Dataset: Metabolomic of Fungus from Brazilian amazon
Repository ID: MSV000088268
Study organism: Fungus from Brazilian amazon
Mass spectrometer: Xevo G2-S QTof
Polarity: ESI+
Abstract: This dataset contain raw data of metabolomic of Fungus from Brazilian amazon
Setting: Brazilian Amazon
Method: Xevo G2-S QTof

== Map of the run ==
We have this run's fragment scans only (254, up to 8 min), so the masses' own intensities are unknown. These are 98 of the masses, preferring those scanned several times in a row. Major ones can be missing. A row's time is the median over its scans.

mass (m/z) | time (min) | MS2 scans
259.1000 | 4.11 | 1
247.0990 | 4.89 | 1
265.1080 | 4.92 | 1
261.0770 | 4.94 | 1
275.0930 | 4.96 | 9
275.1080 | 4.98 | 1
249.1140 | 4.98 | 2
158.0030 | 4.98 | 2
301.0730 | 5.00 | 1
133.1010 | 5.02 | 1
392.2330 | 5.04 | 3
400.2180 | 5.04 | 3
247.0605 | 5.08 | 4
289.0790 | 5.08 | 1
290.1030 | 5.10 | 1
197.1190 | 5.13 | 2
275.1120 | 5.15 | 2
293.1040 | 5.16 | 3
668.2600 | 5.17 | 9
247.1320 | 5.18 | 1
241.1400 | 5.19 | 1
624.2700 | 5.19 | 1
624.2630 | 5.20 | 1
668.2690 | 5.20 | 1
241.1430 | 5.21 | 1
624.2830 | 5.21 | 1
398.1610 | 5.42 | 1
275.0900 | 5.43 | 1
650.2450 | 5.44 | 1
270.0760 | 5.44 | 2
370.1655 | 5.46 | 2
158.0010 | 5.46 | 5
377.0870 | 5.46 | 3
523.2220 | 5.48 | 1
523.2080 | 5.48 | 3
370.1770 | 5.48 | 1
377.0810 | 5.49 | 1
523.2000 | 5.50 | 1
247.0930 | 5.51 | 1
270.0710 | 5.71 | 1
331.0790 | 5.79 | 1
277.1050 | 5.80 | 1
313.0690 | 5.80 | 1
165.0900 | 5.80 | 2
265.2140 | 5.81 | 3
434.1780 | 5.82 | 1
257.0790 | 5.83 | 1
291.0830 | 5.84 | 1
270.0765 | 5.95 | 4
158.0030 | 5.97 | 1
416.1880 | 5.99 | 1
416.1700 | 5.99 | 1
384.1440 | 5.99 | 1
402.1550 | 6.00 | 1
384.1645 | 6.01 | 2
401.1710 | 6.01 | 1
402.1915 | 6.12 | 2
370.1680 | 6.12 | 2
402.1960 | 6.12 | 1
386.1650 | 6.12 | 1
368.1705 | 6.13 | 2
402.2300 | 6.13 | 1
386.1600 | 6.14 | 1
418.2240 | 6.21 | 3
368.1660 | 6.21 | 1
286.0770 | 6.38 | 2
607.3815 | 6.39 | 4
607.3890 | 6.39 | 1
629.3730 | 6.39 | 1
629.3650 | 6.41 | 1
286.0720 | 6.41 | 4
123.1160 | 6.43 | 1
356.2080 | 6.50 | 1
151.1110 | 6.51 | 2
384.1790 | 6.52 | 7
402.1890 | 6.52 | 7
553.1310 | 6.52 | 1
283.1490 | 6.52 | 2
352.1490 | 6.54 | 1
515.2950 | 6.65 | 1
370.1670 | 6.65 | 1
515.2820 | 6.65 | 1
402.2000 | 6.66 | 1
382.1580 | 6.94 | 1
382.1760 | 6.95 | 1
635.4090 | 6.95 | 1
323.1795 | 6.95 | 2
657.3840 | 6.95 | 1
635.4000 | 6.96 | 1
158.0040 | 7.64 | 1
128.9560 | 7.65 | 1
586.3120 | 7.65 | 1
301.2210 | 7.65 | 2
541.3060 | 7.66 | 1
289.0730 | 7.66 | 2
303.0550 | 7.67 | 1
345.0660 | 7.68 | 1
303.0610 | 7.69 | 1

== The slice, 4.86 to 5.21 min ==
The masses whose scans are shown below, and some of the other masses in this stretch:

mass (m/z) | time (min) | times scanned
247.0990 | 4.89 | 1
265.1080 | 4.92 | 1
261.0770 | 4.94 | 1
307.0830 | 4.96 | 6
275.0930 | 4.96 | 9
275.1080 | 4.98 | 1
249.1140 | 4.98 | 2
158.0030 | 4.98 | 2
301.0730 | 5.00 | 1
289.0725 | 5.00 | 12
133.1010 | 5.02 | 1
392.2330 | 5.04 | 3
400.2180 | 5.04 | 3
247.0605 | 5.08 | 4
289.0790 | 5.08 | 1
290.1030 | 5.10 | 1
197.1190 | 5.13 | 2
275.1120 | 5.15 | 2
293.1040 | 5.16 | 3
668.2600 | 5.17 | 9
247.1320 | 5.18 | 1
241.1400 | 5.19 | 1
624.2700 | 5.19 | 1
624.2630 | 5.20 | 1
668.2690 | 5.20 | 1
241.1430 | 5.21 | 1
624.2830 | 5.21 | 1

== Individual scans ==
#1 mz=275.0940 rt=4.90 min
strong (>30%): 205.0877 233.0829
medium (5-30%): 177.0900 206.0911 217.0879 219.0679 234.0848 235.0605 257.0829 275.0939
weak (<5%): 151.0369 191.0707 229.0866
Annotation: Best ion formula, uncertain: C15H15O5+.

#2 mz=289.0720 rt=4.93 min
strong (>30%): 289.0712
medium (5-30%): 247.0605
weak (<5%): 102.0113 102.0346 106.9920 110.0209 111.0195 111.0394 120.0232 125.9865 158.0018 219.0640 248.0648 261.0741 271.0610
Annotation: Ion C15H13O6+, likely [M+H]+ of C15H12O6; structure open. This scan alone may not settle the call.
Annotated peaks: 247.0605 C13H11O5+ | 271.0610 C15H11O5+ | 289.0712 C15H13O6+ (precursor)

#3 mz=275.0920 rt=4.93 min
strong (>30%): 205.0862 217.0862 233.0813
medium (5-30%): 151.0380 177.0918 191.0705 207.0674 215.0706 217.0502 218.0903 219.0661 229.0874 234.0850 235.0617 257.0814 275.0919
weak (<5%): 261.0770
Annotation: Best ion formula, uncertain: C15H15O5+.
Annotated peaks: 151.0380 C8H7O3+ | 177.0918 C11H13O2+ | 191.0705 C11H11O3+ | 205.0862 C12H13O3+ | 215.0706 C13H11O3+ | 217.0502 C12H9O4+ | 217.0862 C13H13O3+ | 219.0661 C12H11O4+ | 233.0813 C13H13O4+ | 257.0814 C15H13O4+ | 275.0919 C15H15O5+ (precursor)

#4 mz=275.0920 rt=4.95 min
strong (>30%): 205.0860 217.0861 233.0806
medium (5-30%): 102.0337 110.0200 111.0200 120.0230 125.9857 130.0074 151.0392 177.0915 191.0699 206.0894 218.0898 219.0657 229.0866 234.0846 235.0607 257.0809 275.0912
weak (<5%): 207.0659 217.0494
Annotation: Best ion formula, uncertain: C15H15O5+.
Annotated peaks: 151.0392 C8H7O3+ | 177.0915 C11H13O2+ | 191.0699 C11H11O3+ | 205.0860 C12H13O3+ | 207.0659 C11H11O4+ | 217.0494 C12H9O4+ | 217.0861 C13H13O3+ | 219.0657 C12H11O4+ | 229.0866 C14H13O3+ | 233.0806 C13H13O4+ | 235.0607 C12H11O5+ | 257.0809 C15H13O4+ | 275.0912 C15H15O5+ (precursor)

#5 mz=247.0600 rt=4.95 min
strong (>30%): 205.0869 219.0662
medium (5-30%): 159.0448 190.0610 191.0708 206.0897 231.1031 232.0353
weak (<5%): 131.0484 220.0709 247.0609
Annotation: Best ion formula, uncertain: C13H11O5+. This scan alone may not settle the call. Much of the strong signal is not assigned to this ion.

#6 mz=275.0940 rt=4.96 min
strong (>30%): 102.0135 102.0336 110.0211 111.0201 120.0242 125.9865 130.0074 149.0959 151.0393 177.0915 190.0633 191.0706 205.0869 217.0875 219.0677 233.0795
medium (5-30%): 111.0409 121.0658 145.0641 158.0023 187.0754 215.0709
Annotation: Best ion formula, uncertain: C15H15O5+.

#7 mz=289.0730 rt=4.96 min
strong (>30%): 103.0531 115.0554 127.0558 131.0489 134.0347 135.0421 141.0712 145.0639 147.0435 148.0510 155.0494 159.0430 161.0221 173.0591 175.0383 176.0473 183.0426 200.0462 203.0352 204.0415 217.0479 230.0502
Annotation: Ion C15H13O6+, likely [M+H]+ of C15H12O6; structure open.

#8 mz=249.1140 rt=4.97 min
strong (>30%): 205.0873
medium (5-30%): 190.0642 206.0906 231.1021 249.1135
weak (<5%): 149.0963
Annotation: Likely calcium adduct ion: CaC9H20N3ONa+.

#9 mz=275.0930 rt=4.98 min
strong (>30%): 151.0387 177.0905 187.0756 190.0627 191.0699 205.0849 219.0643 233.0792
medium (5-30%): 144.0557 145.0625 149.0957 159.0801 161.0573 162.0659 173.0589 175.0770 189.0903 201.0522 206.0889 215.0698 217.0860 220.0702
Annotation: Best ion formula, uncertain: C15H15O5+.
Annotated peaks: 151.0387 C8H7O3+ | 159.0801 C11H11O+ | 173.0589 C11H9O2+ | 177.0905 C11H13O2+ | 187.0756 C12H11O2+ | 189.0903 C12H13O2+ | 190.0627 C11H10O3+• | 191.0699 C11H11O3+ | 215.0698 C13H11O3+ | 217.0860 C13H13O3+ | 219.0643 C12H11O4+

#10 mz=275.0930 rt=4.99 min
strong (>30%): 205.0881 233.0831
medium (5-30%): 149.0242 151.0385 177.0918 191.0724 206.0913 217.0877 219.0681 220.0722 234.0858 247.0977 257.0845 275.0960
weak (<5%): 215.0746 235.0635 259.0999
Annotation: Best ion formula, uncertain: C15H15O5+.

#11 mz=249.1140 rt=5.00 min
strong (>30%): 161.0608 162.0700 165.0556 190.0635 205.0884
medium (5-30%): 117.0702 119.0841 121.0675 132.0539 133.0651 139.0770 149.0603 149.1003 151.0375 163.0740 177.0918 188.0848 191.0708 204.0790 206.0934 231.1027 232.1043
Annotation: Likely calcium adduct ion: CaC9H20N3ONa+.

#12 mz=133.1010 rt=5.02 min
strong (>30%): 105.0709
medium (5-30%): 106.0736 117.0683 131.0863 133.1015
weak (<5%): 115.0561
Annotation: Composition C10H13+; not identified further.
Annotated peaks: 105.0709 C8H9+ | 133.1015 C10H13+ (precursor)

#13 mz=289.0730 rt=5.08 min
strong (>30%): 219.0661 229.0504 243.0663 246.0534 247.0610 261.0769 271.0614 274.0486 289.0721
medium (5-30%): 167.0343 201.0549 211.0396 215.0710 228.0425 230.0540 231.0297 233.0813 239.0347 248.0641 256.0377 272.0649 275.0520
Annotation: Ion C15H13O6+, likely [M+H]+ of C15H12O6; structure open.

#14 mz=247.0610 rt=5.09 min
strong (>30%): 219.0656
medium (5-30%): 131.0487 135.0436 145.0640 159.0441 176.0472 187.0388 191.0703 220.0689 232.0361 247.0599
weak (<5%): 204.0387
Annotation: Best ion formula, uncertain: C13H11O5+.
Annotated peaks: 131.0487 C9H7O+ | 135.0436 C8H7O2+ | 145.0640 C10H9O+ | 159.0441 C10H7O2+ | 176.0472 C10H8O3+• | 187.0388 C11H7O3+ | 191.0703 C11H11O3+ | 219.0656 C12H11O4+ | 247.0599 C13H11O5+ (precursor)

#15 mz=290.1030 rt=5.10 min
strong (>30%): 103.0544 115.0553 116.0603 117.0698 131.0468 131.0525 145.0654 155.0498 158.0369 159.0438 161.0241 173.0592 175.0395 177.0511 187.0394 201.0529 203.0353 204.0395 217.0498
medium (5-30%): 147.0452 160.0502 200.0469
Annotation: Best ion formula, uncertain: C15H16NO5+.

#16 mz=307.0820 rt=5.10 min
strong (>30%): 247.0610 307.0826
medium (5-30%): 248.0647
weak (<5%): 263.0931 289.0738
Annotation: Best ion formula, uncertain: C15H15O7+. Another ion of the same compound would help confirm this.
Annotated peaks: 247.0610 C13H11O5+ | 307.0826 C15H15O7+ (precursor)

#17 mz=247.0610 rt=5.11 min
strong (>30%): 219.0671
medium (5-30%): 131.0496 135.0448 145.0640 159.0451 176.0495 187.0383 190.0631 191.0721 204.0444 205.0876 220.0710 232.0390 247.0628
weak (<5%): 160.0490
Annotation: Best ion formula, uncertain: C13H11O5+.

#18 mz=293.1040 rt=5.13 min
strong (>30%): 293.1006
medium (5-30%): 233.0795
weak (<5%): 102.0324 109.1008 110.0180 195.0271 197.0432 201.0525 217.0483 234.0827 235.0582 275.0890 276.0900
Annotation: Best ion formula, uncertain: C15H17O6+. This scan alone may not settle the call.

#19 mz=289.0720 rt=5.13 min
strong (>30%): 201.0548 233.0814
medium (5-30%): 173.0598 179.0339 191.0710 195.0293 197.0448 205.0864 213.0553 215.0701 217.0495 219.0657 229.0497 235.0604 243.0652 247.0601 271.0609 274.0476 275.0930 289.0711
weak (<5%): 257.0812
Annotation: Ion C15H13O6+, likely [M+H]+ of C15H12O6; structure open.
Annotated peaks: 173.0598 C11H9O2+ | 179.0339 C9H7O4+ | 191.0710 C11H11O3+ | 195.0293 C9H7O5+ | 197.0448 C9H9O5+ | 201.0548 C12H9O3+ | 205.0864 C12H13O3+ | 213.0553 C13H9O3+ | 215.0701 C13H11O3+ | 217.0495 C12H9O4+ | 219.0657 C12H11O4+ | 229.0497 C13H9O4+ | 233.0814 C13H13O4+ | 235.0604 C12H11O5+ | 243.0652 C14H11O4+ | 247.0601 C13H11O5+ | 271.0609 C15H11O5+ | 289.0711 C15H13O6+ (precursor)

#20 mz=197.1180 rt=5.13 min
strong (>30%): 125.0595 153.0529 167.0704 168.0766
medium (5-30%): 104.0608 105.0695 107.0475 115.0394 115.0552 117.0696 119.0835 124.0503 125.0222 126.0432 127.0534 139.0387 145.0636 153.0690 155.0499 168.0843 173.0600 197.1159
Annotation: Best ion formula, uncertain: C11H17O3+.
Annotated peaks: 105.0695 C8H9+ | 115.0394 C5H7O3+ | 115.0552 C9H7+ | 117.0696 C9H9+ | 125.0595 C7H9O2+ | 127.0534 C10H7+ | 139.0387 C7H7O3+ | 167.0704 C9H11O3+ | 197.1159 C11H17O3+ (precursor)

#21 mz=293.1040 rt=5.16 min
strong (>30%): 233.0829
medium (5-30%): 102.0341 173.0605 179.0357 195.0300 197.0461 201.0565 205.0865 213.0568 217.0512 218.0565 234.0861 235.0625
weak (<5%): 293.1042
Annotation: Best ion formula, uncertain: C15H17O6+. This scan alone may not settle the call.

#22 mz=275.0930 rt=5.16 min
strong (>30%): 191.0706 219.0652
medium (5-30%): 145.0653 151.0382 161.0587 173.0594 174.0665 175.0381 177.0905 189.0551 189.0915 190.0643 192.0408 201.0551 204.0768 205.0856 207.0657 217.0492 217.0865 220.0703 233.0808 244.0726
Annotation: Best ion formula, uncertain: C15H15O5+.
Annotated peaks: 145.0653 C10H9O+ | 151.0382 C8H7O3+ | 161.0587 C10H9O2+ | 173.0594 C11H9O2+ | 175.0381 C10H7O3+ | 177.0905 C11H13O2+ | 189.0551 C11H9O3+ | 189.0915 C12H13O2+ | 191.0706 C11H11O3+ | 192.0408 C10H8O4+• | 201.0551 C12H9O3+ | 205.0856 C12H13O3+ | 207.0657 C11H11O4+ | 217.0492 C12H9O4+ | 217.0865 C13H13O3+ | 219.0652 C12H11O4+ | 233.0808 C13H13O4+ | 244.0726 C14H12O4+•

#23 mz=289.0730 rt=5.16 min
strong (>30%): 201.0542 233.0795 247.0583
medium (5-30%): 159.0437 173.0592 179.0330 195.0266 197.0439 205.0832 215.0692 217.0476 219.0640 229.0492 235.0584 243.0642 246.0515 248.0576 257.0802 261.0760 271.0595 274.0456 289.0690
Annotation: Ion C15H13O6+, likely [M+H]+ of C15H12O6; structure open.

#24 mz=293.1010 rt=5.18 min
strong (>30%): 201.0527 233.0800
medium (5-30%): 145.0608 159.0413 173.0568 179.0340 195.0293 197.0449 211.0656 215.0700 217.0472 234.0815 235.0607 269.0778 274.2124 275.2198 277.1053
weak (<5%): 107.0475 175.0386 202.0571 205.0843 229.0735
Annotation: Best ion formula, uncertain: C15H17O6+.
Annotated peaks: 175.0386 C10H7O3+ | 179.0340 C9H7O4+ | 195.0293 C9H7O5+ | 197.0449 C9H9O5+ | 215.0700 C13H11O3+ | 233.0800 C13H13O4+ | 235.0607 C12H11O5+

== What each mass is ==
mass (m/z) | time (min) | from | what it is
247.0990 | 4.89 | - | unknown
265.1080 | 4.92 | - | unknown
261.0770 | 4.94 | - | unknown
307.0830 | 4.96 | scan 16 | tentatively C15H15O7+
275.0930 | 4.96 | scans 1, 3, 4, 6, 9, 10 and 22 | tentatively C15H15O5+
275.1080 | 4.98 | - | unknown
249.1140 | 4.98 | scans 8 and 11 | probably a calcium adduct ion
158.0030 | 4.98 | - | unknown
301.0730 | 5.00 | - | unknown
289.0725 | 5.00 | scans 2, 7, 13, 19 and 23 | probably C15H12O6 [M+H]+
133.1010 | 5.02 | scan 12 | C10H13+
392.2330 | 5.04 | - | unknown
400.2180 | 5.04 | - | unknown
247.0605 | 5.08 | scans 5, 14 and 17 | tentatively C13H11O5+ (the spectrum may be mixed)
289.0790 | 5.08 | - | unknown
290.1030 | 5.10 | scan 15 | tentatively C15H16NO5+
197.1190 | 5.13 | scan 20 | tentatively C11H17O3+
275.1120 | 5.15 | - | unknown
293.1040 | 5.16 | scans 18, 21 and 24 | tentatively C15H17O6+
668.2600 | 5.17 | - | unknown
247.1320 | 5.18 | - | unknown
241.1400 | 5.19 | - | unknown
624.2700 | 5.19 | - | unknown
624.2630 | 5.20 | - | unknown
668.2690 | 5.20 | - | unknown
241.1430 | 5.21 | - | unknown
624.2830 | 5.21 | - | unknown